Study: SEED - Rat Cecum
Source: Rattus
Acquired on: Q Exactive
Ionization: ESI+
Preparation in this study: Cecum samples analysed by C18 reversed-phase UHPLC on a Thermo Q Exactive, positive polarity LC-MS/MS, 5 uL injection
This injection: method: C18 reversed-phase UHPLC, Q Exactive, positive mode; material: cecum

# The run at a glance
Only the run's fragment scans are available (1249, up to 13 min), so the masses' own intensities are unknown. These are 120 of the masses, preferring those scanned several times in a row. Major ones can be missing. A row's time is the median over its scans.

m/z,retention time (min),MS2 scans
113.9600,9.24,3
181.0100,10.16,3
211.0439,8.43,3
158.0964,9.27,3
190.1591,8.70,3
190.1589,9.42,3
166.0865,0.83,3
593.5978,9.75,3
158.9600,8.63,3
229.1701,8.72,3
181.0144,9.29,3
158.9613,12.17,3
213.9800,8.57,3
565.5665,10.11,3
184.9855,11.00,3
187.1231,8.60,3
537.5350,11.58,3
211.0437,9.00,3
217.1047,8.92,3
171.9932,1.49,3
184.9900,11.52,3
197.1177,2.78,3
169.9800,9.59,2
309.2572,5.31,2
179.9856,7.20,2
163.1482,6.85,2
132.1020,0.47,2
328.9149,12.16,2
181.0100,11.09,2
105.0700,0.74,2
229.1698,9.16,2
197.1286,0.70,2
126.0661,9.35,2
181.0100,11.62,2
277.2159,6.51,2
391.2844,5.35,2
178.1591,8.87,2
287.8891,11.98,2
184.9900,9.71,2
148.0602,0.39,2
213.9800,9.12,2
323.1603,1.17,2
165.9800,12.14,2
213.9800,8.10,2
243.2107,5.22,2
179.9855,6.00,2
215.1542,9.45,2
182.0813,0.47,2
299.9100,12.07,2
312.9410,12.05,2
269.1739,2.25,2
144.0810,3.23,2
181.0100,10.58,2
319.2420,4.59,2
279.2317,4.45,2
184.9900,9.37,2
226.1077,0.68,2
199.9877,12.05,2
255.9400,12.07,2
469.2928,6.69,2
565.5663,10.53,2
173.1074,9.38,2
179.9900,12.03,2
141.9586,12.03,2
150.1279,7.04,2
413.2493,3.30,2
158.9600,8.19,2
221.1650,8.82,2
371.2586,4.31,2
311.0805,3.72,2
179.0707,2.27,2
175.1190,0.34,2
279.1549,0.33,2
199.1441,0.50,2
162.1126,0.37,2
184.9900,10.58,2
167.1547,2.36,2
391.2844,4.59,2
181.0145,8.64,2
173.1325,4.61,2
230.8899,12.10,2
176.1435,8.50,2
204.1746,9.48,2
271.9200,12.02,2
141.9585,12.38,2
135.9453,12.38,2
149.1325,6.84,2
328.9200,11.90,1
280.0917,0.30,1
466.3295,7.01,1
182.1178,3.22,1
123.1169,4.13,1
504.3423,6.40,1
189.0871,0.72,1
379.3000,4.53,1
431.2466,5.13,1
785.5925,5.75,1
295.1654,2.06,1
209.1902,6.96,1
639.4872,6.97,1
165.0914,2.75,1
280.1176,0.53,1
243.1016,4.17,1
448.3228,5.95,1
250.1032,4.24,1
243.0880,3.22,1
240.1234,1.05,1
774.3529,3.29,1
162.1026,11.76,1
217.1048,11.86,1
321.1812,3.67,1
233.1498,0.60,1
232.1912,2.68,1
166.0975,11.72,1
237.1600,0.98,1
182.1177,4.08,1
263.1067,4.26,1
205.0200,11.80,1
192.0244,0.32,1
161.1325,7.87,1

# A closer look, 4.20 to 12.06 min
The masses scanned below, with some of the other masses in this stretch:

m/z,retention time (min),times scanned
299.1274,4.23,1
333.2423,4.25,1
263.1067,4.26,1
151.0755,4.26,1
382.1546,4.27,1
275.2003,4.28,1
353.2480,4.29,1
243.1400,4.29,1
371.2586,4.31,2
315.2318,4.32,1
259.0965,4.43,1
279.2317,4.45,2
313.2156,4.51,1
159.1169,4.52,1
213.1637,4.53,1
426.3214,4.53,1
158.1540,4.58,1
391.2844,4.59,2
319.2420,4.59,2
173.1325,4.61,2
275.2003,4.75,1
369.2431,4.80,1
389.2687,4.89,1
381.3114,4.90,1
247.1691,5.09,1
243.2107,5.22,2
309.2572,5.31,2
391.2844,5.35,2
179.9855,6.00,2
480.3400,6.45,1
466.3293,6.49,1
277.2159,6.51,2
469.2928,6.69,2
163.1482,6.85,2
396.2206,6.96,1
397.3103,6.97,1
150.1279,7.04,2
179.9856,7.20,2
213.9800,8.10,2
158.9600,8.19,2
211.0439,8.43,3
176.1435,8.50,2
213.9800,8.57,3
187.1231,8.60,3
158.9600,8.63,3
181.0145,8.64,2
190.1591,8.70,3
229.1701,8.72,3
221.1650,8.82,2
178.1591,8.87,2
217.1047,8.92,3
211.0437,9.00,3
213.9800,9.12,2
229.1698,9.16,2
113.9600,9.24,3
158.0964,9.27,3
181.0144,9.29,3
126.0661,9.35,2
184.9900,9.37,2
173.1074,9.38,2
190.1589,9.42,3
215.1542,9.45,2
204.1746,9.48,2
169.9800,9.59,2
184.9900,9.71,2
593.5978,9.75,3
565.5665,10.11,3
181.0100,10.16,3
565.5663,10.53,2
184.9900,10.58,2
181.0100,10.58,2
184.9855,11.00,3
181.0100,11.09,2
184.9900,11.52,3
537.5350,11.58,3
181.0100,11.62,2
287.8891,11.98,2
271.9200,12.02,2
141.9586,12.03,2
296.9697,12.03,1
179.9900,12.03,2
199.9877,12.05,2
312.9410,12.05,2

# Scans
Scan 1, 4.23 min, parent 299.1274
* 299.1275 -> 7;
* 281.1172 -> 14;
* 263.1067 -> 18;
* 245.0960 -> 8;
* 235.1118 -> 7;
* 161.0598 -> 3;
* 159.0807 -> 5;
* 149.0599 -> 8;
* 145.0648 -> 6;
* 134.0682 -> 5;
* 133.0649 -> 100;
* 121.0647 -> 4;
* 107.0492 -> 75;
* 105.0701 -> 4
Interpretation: [M+H]+, C18H18O4, C1(=O)OCC(Cc2cccc(O)c2)C1Cc1cccc(O)c1, Enterolactone [level 2] A positional isomer or stereoisomer could give the same spectrum. Compound class: Lignans, neolignans and related compounds > Furanoid lignans.
Peak assignments:
- m/z 299.1275 C18H19O4+ (precursor)
- m/z 281.1172 C18H17O3+
- m/z 263.1067 C18H15O2+
- m/z 245.0960 C18H13O+
- m/z 235.1118 C17H15O+
- m/z 161.0598 C10H9O2+
- m/z 159.0807 C11H11O+
- m/z 149.0599 C9H9O2+
- m/z 145.0648 C10H9O+
- m/z 133.0649 C9H9O+
- m/z 121.0647 C8H9O+
- m/z 107.0492 C7H7O+ (*Cc1cccc(O)c1)
- m/z 105.0701 C8H9+

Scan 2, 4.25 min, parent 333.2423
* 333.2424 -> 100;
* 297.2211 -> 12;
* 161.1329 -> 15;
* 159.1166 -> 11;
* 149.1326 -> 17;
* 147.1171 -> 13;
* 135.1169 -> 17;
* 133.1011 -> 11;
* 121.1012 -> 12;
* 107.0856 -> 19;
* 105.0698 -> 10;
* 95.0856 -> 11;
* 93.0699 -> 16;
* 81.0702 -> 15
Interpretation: Ion C21H33O3+, likely [M+H]+ of C21H32O3; structure open. Estimated probability 0.92. Likely class: Steroids and steroid derivatives.
Peak assignments:
- m/z 333.2424 C21H33O3+ (precursor)
- m/z 297.2211 C21H29O+
- m/z 161.1329 C12H17+
- m/z 159.1166 C12H15+
- m/z 149.1326 C11H17+
- m/z 147.1171 C11H15+
- m/z 135.1169 C10H15+
- m/z 133.1011 C10H13+
- m/z 121.1012 C9H13+
- m/z 107.0856 C8H11+
- m/z 105.0698 C8H9+
- m/z 95.0856 C7H11+
- m/z 93.0699 C7H9+
- m/z 81.0702 C6H9+
Ranked candidates for C21H32O3 [M+H]+:
- 10% CC12CCC3C(CCC4CC(O)CCC43C)C1CC=C2C(=O)CO (in silico)
- 7% Alfaxalone, CC(=O)C1CCC2C3CCC4CC(O)CCC4(C)C3C(=O)CC12C
- 6% CC(=O)C1=CC(O)C2C3CCC4CC(O)CCC4(C)C3CCC12C
- 4% CC(=O)C1CC2C3CCC4CC(O)CCC4(C)C3CCC2(C)C1=O
- 3% CC(=O)C12OC1CC1C3CCC4CC(O)CCC4(C)C3CCC12C
- 70% other

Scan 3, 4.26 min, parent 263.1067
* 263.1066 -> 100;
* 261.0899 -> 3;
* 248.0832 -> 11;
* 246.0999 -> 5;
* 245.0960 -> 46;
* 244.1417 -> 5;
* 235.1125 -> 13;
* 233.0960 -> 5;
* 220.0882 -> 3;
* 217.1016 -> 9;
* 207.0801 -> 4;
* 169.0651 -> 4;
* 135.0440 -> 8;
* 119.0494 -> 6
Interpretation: Comes out with scan 1, and together they fit one molecule, C18H18O4, as [M+H]+ there and [M+H-2H2O]+ here. That would make the ion C18H15O2+.
Peak assignments:
- m/z 263.1066 C18H15O2+ (precursor)
- m/z 248.0832 C17H12O2+•
- m/z 245.0960 C18H13O+
- m/z 235.1125 C17H15O+
- m/z 233.0960 C17H13O+
- m/z 217.1016 C17H13+
- m/z 207.0801 C15H11O+
- m/z 169.0651 C12H9O+
- m/z 135.0440 C8H7O2+
- m/z 119.0494 C8H7O+

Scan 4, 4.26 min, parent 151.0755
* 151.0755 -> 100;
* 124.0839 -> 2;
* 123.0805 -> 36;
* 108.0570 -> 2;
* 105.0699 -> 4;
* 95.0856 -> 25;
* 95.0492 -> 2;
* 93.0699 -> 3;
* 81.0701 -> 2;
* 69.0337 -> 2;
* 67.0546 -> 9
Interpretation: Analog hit: 4-Methylcatechol | Cc1ccc(O)c(O)c1 | [M+H]+ | delta +26.0157 | +C2H2. 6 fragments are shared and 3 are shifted. Ion C9H11O2+, neutral C9H10O2. Probably C2H2 more (two carbons and a double bond); the site is not known. The link is tentative.
Peak assignments:
- m/z 151.0755 C9H11O2+ (precursor)
- m/z 123.0805 C8H11O+
- m/z 105.0699 C8H9+
- m/z 95.0856 C7H11+
- m/z 95.0492 C6H7O+
- m/z 93.0699 C7H9+
- m/z 81.0701 C6H9+
- m/z 69.0337 C4H5O+
- m/z 67.0546 C5H7+

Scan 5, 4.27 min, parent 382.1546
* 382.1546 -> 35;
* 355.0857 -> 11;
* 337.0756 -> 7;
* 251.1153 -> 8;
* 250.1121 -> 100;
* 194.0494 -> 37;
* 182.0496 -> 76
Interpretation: Likely CSc1nc(NCC=C(C)C)c2ncn(C3OC(CO)C(O)C3O)c2n1 (C16H23N5O4S, [M+H]+). Estimated probability 0.77. Likely class: Purine nucleosides.
Peak assignments:
- m/z 382.1546 C16H24N5O4S+ (precursor)
- m/z 250.1121 C11H16N5S+ (*n1cnc2c(NCC=C(C)C)nc(SC)nc21)
- m/z 194.0494 C7H8N5S+
- m/z 182.0496 C6H8N5S+
Ranked candidates for C16H23N5O4S [M+H]+:
- 77% CSc1nc(NCC=C(C)C)c2ncn(C3OC(CO)C(O)C3O)c2n1
- 23% other

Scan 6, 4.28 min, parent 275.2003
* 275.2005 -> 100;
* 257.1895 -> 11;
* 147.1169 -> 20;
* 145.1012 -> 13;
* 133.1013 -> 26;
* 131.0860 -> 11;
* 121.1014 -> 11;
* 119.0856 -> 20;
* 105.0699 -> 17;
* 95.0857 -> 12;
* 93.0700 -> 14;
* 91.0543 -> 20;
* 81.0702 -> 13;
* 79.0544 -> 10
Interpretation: Composition C18H27O2+; not identified further. Estimated probability 1.00. Likely class: Fatty Acyls.
Peak assignments:
- m/z 275.2005 C18H27O2+ (precursor)
- m/z 257.1895 C18H25O+
- m/z 147.1169 C11H15+
- m/z 145.1012 C11H13+
- m/z 133.1013 C10H13+
- m/z 131.0860 C10H11+
- m/z 121.1014 C9H13+
- m/z 119.0856 C9H11+
- m/z 105.0699 C8H9+
- m/z 95.0857 C7H11+
- m/z 93.0700 C7H9+
- m/z 91.0543 C7H7+
- m/z 81.0702 C6H9+
- m/z 79.0544 C6H7+

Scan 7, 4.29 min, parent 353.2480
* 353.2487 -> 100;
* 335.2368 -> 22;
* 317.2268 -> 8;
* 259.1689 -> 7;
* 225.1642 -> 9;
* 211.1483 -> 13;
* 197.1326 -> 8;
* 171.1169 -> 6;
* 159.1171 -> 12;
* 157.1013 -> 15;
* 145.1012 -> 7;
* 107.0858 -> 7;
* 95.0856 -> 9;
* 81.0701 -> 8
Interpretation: Composition C24H33O2+; not identified further. Estimated probability 0.99. Likely class: Steroids and steroid derivatives.
Peak assignments:
- m/z 353.2487 C24H33O2+ (precursor)
- m/z 335.2368 C24H31O+
- m/z 317.2268 C24H29+
- m/z 259.1689 C17H23O2+
- m/z 225.1642 C17H21+
- m/z 211.1483 C16H19+
- m/z 197.1326 C15H17+
- m/z 171.1169 C13H15+
- m/z 159.1171 C12H15+
- m/z 157.1013 C12H13+
- m/z 145.1012 C11H13+
- m/z 107.0858 C8H11+
- m/z 95.0856 C7H11+
- m/z 81.0701 C6H9+

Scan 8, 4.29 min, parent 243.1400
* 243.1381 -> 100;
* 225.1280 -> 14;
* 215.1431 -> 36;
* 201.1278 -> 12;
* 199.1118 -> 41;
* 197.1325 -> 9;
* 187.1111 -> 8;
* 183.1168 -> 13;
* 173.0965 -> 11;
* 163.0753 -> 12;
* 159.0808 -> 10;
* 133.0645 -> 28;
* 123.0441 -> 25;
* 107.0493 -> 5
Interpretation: Composition C16H19O2+; not identified further. Estimated probability 0.92.
Peak assignments:
- m/z 243.1381 C16H19O2+ (precursor)
- m/z 225.1280 C16H17O+
- m/z 215.1431 C15H19O+
- m/z 201.1278 C14H17O+
- m/z 199.1118 C14H15O+
- m/z 197.1325 C15H17+
- m/z 187.1111 C13H15O+
- m/z 183.1168 C14H15+
- m/z 173.0965 C12H13O+
- m/z 163.0753 C10H11O2+
- m/z 159.0808 C11H11O+
- m/z 133.0645 C9H9O+
- m/z 123.0441 C7H7O2+
- m/z 107.0493 C7H7O+

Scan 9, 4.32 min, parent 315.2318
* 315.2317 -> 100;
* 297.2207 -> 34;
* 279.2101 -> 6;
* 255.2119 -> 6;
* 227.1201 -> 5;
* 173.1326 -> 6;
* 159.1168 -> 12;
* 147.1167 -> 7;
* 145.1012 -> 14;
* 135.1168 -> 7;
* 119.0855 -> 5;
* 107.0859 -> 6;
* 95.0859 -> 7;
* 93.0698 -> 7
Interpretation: Appears at about the same time as scan 2, and the two masses fit one molecule, C21H32O3, as [M+H]+ there and [M+H-H2O]+ here. So this ion is probably C21H31O2+.
Peak assignments:
- m/z 315.2317 C21H31O2+ (precursor)
- m/z 297.2207 C21H29O+
- m/z 279.2101 C21H27+
- m/z 173.1326 C13H17+
- m/z 159.1168 C12H15+
- m/z 147.1167 C11H15+
- m/z 145.1012 C11H13+
- m/z 135.1168 C10H15+
- m/z 119.0855 C9H11+
- m/z 107.0859 C8H11+
- m/z 95.0859 C7H11+
- m/z 93.0698 C7H9+

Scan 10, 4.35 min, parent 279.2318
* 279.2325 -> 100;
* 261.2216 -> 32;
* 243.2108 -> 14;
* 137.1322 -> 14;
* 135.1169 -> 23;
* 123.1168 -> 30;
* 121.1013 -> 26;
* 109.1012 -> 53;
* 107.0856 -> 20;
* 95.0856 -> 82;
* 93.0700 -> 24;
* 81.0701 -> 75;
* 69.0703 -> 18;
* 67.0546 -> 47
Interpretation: Composition C18H31O2+; not identified further. Estimated probability 1.00. Likely class: Fatty Acyls.
Peak assignments:
- m/z 279.2325 C18H31O2+ (precursor)
- m/z 261.2216 C18H29O+
- m/z 243.2108 C18H27+
- m/z 137.1322 C10H17+
- m/z 135.1169 C10H15+
- m/z 123.1168 C9H15+
- m/z 121.1013 C9H13+
- m/z 109.1012 C8H13+
- m/z 107.0856 C8H11+
- m/z 95.0856 C7H11+
- m/z 93.0700 C7H9+
- m/z 81.0701 C6H9+
- m/z 69.0703 C5H9+
- m/z 67.0546 C5H7+

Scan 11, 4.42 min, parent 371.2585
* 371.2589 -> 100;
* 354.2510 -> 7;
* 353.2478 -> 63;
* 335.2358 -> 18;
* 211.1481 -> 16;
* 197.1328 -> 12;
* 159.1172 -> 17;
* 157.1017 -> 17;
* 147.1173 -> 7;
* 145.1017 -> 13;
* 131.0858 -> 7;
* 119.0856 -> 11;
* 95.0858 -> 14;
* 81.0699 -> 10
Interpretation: Composition C24H35O3+; not identified further. Estimated probability 1.00. Likely class: Steroids and steroid derivatives.
Peak assignments:
- m/z 371.2589 C24H35O3+ (precursor)
- m/z 353.2478 C24H33O2+
- m/z 211.1481 C16H19+
- m/z 197.1328 C15H17+
- m/z 159.1172 C12H15+
- m/z 157.1017 C12H13+
- m/z 147.1173 C11H15+
- m/z 145.1017 C11H13+
- m/z 131.0858 C10H11+
- m/z 119.0856 C9H11+
- m/z 95.0858 C7H11+
- m/z 81.0699 C6H9+

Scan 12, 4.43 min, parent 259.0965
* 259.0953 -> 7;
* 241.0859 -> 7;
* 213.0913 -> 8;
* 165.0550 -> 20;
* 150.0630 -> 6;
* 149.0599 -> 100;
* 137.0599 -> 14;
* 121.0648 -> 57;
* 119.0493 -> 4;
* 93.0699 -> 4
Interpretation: Composition C15H15O4+; not identified further. Estimated probability 1.00. Likely class: Stilbenes.
Peak assignments:
- m/z 259.0953 C15H15O4+ (precursor)
- m/z 241.0859 C15H13O3+
- m/z 213.0913 C14H13O2+
- m/z 165.0550 C9H9O3+
- m/z 149.0599 C9H9O2+
- m/z 137.0599 C8H9O2+
- m/z 121.0648 C8H9O+
- m/z 119.0493 C8H7O+

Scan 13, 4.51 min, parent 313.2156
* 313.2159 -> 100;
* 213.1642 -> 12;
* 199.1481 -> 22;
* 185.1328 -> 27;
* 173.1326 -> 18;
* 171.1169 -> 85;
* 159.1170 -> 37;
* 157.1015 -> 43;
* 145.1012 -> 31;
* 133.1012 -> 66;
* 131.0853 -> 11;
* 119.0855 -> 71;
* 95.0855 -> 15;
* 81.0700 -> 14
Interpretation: Tentative composition C21H29O2+. Estimated probability 0.81.
Peak assignments:
- m/z 313.2159 C21H29O2+ (precursor)
- m/z 213.1642 C16H21+
- m/z 199.1481 C15H19+
- m/z 185.1328 C14H17+
- m/z 173.1326 C13H17+
- m/z 171.1169 C13H15+
- m/z 159.1170 C12H15+
- m/z 157.1015 C12H13+
- m/z 145.1012 C11H13+
- m/z 133.1012 C10H13+
- m/z 131.0853 C10H11+
- m/z 119.0855 C9H11+
- m/z 95.0855 C7H11+
- m/z 81.0700 C6H9+

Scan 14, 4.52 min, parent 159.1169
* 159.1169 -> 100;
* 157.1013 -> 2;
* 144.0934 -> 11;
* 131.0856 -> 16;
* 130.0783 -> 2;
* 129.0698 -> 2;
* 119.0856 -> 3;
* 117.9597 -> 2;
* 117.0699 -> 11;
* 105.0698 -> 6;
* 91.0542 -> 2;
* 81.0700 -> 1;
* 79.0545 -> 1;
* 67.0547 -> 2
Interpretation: Composition C12H15+; not identified further. Estimated probability 1.00.
Peak assignments:
- m/z 159.1169 C12H15+ (precursor)
- m/z 144.0934 C11H12+•
- m/z 131.0856 C10H11+
- m/z 129.0698 C10H9+
- m/z 119.0856 C9H11+
- m/z 117.0699 C9H9+
- m/z 105.0698 C8H9+
- m/z 91.0542 C7H7+
- m/z 81.0700 C6H9+
- m/z 79.0545 C6H7+
- m/z 67.0547 C5H7+

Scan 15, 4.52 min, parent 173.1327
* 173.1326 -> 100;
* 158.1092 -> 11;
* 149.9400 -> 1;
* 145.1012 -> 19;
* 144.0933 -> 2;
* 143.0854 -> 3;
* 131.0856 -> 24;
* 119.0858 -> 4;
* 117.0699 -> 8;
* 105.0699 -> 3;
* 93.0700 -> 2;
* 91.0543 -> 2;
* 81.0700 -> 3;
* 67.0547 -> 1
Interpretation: Composition C13H17+; not identified further. Possibly formed in the source. Estimated probability 1.00.
Peak assignments:
- m/z 173.1326 C13H17+ (precursor)
- m/z 158.1092 C12H14+•
- m/z 145.1012 C11H13+
- m/z 143.0854 C11H11+
- m/z 131.0856 C10H11+
- m/z 119.0858 C9H11+
- m/z 117.0699 C9H9+
- m/z 105.0699 C8H9+
- m/z 93.0700 C7H9+
- m/z 91.0543 C7H7+
- m/z 81.0700 C6H9+
- m/z 67.0547 C5H7+

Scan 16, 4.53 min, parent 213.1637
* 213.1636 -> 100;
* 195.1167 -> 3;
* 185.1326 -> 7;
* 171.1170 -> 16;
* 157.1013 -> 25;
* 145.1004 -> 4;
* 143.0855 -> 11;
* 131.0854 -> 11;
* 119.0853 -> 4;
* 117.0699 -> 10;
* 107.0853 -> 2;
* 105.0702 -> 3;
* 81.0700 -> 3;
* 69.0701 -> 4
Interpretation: Composition C16H21+; not identified further. Possibly formed in the source. Estimated probability 1.00.
Peak assignments:
- m/z 213.1636 C16H21+ (precursor)
- m/z 185.1326 C14H17+
- m/z 171.1170 C13H15+
- m/z 157.1013 C12H13+
- m/z 145.1004 C11H13+
- m/z 143.0855 C11H11+
- m/z 131.0854 C10H11+
- m/z 119.0853 C9H11+
- m/z 117.0699 C9H9+
- m/z 107.0853 C8H11+
- m/z 105.0702 C8H9+
- m/z 81.0700 C6H9+
- m/z 69.0701 C5H9+

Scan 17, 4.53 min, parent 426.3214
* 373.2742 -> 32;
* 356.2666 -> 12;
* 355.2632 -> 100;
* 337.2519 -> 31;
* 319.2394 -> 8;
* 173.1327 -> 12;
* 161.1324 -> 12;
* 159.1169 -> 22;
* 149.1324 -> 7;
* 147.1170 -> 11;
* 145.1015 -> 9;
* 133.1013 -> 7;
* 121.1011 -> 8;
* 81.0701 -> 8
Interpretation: Likely Muricholic acid, CC(CCC(=O)O)C1CCC2C3C(O)C(O)C4CC(O)CCC4(C)C3CCC12C (C24H40O5, [M+NH4]+). Estimated probability 0.73. Likely class: Steroids and steroid derivatives.
Peak assignments:
- m/z 373.2742 C24H37O3+
- m/z 355.2632 C24H35O2+
- m/z 337.2519 C24H33O+
- m/z 173.1327 C13H17+
- m/z 161.1324 C12H17+
- m/z 159.1169 C12H15+
- m/z 149.1324 C11H17+
- m/z 147.1170 C11H15+
- m/z 145.1015 C11H13+
- m/z 133.1013 C10H13+
- m/z 121.1011 C9H13+
- m/z 81.0701 C6H9+
Ranked candidates for C24H40O5 [M+NH4]+:
- 73% Muricholic acid, CC(CCC(=O)O)C1CCC2C3C(O)C(O)C4CC(O)CCC4(C)C3CCC12C
- 5% CC(CCC(=O)O)C1CCC2C3C(O)CC4CC(O)CCC4(C)C3C(O)CC12C
- 22% other

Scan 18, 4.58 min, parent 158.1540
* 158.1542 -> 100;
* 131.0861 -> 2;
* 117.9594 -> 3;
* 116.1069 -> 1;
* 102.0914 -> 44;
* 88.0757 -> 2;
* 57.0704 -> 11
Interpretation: Ion C9H20NO+, likely [M+H]+ of C9H19NO; structure open. Estimated probability 0.97.
Peak assignments:
- m/z 158.1542 C9H20NO+ (precursor)
- m/z 102.0914 C5H12NO+
- m/z 57.0704 C4H9+

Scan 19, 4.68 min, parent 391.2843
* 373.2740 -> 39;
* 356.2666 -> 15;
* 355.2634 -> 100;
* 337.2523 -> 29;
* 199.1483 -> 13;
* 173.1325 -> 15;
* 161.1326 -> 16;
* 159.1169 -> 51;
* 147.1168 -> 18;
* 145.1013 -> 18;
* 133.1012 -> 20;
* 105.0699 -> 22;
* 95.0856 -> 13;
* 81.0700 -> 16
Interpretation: Appears at about the same time as scan 17, and the two masses fit one molecule, C24H40O5, as [M+NH4]+ there and [M+H-H2O]+ here. The ion is then C24H39O4+.
Peak assignments:
- m/z 373.2740 C24H37O3+
- m/z 355.2634 C24H35O2+
- m/z 337.2523 C24H33O+
- m/z 199.1483 C15H19+
- m/z 173.1325 C13H17+
- m/z 161.1326 C12H17+
- m/z 159.1169 C12H15+
- m/z 147.1168 C11H15+
- m/z 145.1013 C11H13+
- m/z 133.1012 C10H13+
- m/z 105.0699 C8H9+
- m/z 95.0856 C7H11+
- m/z 81.0700 C6H9+
Ranked candidates for C24H38O4 [M+H]+:
- 9% CC(CCC(=O)O)C1CCC2C3CC(=O)C4CC(O)CCC4(C)C3CCC12C
- 5% 3beta,7beta-Dihydroxychol-5-en-24-oic Acid, CC(CCC(=O)O)C1CCC2C3C(O)C=C4CC(O)CCC4(C)C3CCC12C
- 86% other

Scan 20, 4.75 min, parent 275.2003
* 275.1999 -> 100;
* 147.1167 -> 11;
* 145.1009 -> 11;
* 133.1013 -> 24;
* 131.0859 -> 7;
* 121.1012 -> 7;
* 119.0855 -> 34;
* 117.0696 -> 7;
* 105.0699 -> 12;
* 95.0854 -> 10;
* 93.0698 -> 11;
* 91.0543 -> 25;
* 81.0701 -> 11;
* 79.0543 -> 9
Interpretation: Composition C18H27O2+; not identified further. Estimated probability 1.00. Likely class: Fatty Acyls.
Peak assignments:
- m/z 275.1999 C18H27O2+ (precursor)
- m/z 147.1167 C11H15+
- m/z 145.1009 C11H13+
- m/z 133.1013 C10H13+
- m/z 131.0859 C10H11+
- m/z 121.1012 C9H13+
- m/z 119.0855 C9H11+
- m/z 117.0696 C9H9+
- m/z 105.0699 C8H9+
- m/z 95.0854 C7H11+
- m/z 93.0698 C7H9+
- m/z 91.0543 C7H7+
- m/z 81.0701 C6H9+
- m/z 79.0543 C6H7+

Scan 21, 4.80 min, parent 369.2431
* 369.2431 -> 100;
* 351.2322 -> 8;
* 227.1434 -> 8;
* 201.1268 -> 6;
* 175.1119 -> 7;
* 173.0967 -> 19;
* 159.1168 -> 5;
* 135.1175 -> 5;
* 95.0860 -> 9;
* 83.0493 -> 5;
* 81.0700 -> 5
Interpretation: Composition C24H33O3+; not identified further. Estimated probability 0.99. Likely class: Steroids and steroid derivatives.
Peak assignments:
- m/z 369.2431 C24H33O3+ (precursor)
- m/z 351.2322 C24H31O2+
- m/z 227.1434 C16H19O+
- m/z 201.1268 C14H17O+
- m/z 175.1119 C12H15O+
- m/z 173.0967 C12H13O+
- m/z 159.1168 C12H15+
- m/z 135.1175 C10H15+
- m/z 95.0860 C7H11+
- m/z 83.0493 C5H7O+
- m/z 81.0700 C6H9+

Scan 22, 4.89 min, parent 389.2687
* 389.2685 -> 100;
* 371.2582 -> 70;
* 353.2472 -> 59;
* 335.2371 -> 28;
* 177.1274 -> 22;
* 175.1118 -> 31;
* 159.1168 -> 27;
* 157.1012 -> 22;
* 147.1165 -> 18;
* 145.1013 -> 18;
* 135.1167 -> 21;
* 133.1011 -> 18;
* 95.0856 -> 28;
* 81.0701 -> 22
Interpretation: Composition C24H37O4+; not identified further. Estimated probability 1.00. Likely class: Steroids and steroid derivatives.
Peak assignments:
- m/z 389.2685 C24H37O4+ (precursor)
- m/z 371.2582 C24H35O3+
- m/z 353.2472 C24H33O2+
- m/z 335.2371 C24H31O+
- m/z 177.1274 C12H17O+
- m/z 175.1118 C12H15O+
- m/z 159.1168 C12H15+
- m/z 157.1012 C12H13+
- m/z 147.1165 C11H15+
- m/z 145.1013 C11H13+
- m/z 135.1167 C10H15+
- m/z 133.1011 C10H13+
- m/z 95.0856 C7H11+
- m/z 81.0701 C6H9+

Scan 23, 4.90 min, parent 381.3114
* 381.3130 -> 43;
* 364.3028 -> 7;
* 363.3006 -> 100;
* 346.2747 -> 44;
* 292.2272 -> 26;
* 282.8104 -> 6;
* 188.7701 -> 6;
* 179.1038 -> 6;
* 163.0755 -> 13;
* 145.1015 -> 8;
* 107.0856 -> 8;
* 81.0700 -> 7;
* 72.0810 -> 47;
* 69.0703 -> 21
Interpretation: Ion C22H41N2O3+, likely [M+H]+ of C22H40N2O3; structure open. Estimated probability 0.91.
Peak assignments:
- m/z 381.3130 C22H41N2O3+ (precursor)
- m/z 363.3006 C22H39N2O2+
- m/z 346.2747 C22H36NO2+
- m/z 292.2272 C18H30NO2+
- m/z 163.0755 C10H11O2+
- m/z 145.1015 C11H13+
- m/z 107.0856 C8H11+
- m/z 81.0700 C6H9+
- m/z 72.0810 C4H10N+
- m/z 69.0703 C5H9+

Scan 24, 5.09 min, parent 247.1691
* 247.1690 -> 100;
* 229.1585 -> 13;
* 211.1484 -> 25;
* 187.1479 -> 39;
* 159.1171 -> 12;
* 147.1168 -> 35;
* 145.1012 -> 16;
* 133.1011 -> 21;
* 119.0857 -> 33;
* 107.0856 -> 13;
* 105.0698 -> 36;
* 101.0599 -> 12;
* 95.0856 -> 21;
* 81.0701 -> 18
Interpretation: Composition C16H23O2+; not identified further. Estimated probability 1.00.
Peak assignments:
- m/z 247.1690 C16H23O2+ (precursor)
- m/z 229.1585 C16H21O+
- m/z 211.1484 C16H19+
- m/z 187.1479 C14H19+
- m/z 159.1171 C12H15+
- m/z 147.1168 C11H15+
- m/z 145.1012 C11H13+
- m/z 133.1011 C10H13+
- m/z 119.0857 C9H11+
- m/z 107.0856 C8H11+
- m/z 105.0698 C8H9+
- m/z 101.0599 C5H9O2+
- m/z 95.0856 C7H11+
- m/z 81.0701 C6H9+

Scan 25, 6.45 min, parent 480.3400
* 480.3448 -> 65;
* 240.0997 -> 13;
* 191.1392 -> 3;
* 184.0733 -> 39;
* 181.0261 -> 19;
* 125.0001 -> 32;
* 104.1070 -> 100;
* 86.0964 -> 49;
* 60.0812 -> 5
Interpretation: By mass alone: 104.1070 C5H14NO+, 86.0964 C5H12N+. Formula: undetermined. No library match.

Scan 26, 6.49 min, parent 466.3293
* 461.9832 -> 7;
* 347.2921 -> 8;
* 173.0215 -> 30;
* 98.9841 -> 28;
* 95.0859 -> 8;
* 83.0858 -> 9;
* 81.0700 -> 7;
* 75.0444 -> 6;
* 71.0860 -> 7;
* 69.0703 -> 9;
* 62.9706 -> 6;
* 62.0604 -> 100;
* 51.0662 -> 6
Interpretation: Ion C23H49NO6P+, likely [M+H]+ of C23H48NO6P; structure open. Estimated probability 0.95. Likely class: Glycerophospholipids.
Peak assignments:
- m/z 173.0215 C3H10O6P+
- m/z 98.9841 H4O4P+
- m/z 95.0859 C7H11+
- m/z 83.0858 C6H11+
- m/z 81.0700 C6H9+
- m/z 75.0444 C3H7O2+
- m/z 71.0860 C5H11+
- m/z 69.0703 C5H9+
- m/z 62.0604 C2H8NO+

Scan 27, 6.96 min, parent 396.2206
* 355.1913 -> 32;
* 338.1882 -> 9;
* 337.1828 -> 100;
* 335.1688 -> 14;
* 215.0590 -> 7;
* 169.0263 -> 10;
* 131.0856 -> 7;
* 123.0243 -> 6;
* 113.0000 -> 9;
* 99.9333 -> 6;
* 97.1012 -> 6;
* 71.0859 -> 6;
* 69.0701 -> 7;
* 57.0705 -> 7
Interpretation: By mass alone: 131.0856 C10H11+, 97.1012 C7H13+, 71.0859 C5H11+, 69.0701 C5H9+, 57.0705 C4H9+. Formula: undetermined. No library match.

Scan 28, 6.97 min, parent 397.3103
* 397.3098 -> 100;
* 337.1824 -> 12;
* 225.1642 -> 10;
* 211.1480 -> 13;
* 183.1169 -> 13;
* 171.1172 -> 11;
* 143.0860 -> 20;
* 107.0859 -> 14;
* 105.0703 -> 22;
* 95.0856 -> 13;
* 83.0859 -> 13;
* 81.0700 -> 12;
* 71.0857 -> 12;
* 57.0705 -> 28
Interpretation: Tentative composition C27H41O2+. Estimated probability 0.84.
Peak assignments:
- m/z 397.3098 C27H41O2+ (precursor)
- m/z 225.1642 C17H21+
- m/z 211.1480 C16H19+
- m/z 183.1169 C14H15+
- m/z 171.1172 C13H15+
- m/z 143.0860 C11H11+
- m/z 107.0859 C8H11+
- m/z 105.0703 C8H9+
- m/z 95.0856 C7H11+
- m/z 83.0859 C6H11+
- m/z 81.0700 C6H9+
- m/z 71.0857 C5H11+
- m/z 57.0705 C4H9+
Ranked candidates:
- 27% Calcitetrol, C=C1C(=CC=C2CCCC3(C)C2CCC3C(C)CCC(O)C(C)(C)O)CC(O)CC1O as [M+H-2H2O]+
- 10% 1-alpha-25,26-dihydroxy-vitamin D3, C=C1C(=CC=C2CCCC3(C)C2CCC3C(C)CCCC(C)(O)CO)CC(O)CC1O as [M+H-2H2O]+
- 6% 1alpha,23S,25-trihydroxycholecalciferol, C=C1C(=CC=C2CCCC3(C)C2CCC3C(C)CC(O)CC(C)(C)O)CC(O)CC1O as [M+H-2H2O]+
- 5% C=C1CCC(O)CC1=CC=C1CCCC2(C)C1CCC2C(C)C=CC=C(C)CO as [M+H]+
- 52% other

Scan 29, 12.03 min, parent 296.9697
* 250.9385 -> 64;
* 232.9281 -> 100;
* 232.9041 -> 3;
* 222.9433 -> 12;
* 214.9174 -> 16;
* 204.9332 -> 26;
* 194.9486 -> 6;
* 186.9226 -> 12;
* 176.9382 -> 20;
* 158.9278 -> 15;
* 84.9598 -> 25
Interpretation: Likely inorganic or metal-containing ion. Estimated probability 0.80.

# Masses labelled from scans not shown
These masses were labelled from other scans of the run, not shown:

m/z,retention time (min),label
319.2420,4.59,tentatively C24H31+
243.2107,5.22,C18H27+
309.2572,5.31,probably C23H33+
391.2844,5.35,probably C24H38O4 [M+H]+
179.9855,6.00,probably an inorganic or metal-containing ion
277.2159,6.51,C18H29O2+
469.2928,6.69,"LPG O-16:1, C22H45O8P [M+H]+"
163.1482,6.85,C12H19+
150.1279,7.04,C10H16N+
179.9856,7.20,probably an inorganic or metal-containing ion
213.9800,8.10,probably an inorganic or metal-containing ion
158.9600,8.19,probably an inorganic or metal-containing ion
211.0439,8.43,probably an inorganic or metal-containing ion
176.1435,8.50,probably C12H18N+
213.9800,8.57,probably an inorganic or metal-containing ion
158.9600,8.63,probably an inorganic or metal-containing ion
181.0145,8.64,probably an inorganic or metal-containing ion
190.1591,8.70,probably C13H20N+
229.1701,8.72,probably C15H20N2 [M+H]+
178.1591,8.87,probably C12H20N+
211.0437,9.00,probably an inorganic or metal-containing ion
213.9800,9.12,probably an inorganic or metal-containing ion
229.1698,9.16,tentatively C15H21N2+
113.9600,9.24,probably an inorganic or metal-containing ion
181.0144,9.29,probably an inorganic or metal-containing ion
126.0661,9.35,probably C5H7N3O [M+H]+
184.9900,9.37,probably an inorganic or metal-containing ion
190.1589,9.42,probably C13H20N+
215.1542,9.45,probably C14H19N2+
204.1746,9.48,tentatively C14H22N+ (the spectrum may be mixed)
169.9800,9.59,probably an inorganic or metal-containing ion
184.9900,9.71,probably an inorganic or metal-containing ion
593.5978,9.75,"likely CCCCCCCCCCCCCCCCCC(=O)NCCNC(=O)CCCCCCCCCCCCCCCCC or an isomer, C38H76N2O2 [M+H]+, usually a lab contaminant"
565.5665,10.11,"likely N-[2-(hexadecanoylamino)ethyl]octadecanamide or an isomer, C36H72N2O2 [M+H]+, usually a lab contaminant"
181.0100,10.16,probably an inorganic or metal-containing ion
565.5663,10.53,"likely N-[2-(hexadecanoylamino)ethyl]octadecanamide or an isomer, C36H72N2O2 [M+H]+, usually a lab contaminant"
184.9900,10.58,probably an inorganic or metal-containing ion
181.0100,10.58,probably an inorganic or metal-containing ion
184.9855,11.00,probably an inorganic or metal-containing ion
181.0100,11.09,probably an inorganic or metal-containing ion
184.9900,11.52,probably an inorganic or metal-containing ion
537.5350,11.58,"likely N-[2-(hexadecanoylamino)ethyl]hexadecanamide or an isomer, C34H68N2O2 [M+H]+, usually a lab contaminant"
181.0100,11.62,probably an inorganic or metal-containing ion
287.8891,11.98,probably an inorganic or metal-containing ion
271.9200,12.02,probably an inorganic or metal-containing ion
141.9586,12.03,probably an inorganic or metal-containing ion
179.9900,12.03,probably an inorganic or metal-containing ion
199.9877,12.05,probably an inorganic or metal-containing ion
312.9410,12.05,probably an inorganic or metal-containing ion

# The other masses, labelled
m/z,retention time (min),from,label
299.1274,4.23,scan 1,"putatively Enterolactone, C18H18O4 [M+H]+"
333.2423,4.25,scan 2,probably C21H32O3 [M+H]+
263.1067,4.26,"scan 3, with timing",probably [M+H-2H2O]+ of the molecule that gives 299.1274 (putatively Enterolactone)
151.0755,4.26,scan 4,probably C9H10O2 [M+H]+
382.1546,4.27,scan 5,"likely CSc1nc(NCC=C(C)C)c2ncn(C3OC(CO)C(O)C3O)c2n1, C16H23N5O4S [M+H]+"
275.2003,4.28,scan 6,C18H27O2+
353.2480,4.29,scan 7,C24H33O2+
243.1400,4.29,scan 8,C16H19O2+
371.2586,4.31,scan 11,C24H35O3+
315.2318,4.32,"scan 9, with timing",probably [M+H-H2O]+ of the molecule that gives 333.2423 (C21H32O3)
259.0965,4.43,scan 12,C15H15O4+
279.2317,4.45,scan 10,C18H31O2+
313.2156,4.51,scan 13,tentatively C21H29O2+
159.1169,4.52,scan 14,C12H15+
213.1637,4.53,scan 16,C16H21+
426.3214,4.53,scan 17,"likely Muricholic acid, C24H40O5 [M+NH4]+"
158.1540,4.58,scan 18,probably C9H19NO [M+H]+
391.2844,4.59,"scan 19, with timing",probably [M+H-H2O]+ of the molecule that gives 426.3214 (likely Muricholic acid)
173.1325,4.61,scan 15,C13H17+
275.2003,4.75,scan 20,C18H27O2+
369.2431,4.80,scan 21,C24H33O3+
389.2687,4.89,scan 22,C24H37O4+
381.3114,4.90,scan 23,probably C22H40N2O3 [M+H]+
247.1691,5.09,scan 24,C16H23O2+
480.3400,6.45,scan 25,unlabelled
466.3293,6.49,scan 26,probably C23H48NO6P [M+H]+
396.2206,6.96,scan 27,unlabelled
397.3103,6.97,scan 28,tentatively C27H41O2+
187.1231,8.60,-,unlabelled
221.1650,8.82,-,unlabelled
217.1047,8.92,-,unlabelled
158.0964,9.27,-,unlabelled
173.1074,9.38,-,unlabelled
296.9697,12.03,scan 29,probably an inorganic or metal-containing ion

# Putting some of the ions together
- At 4.23 min, 2 masses probably come from one molecule, putatively Enterolactone (C18H18O4): 299.1274 [M+H]+ and 263.1067 [M+H-2H2O]+.
- At 4.25 min, 2 masses probably come from one molecule, C21H32O3: 333.2423 [M+H]+ and 315.2318 [M+H-H2O]+.
- At 4.53 min, 2 masses probably come from one molecule, likely Muricholic acid (C24H40O5): 426.3214 [M+NH4]+ and 391.2844 [M+H-H2O]+.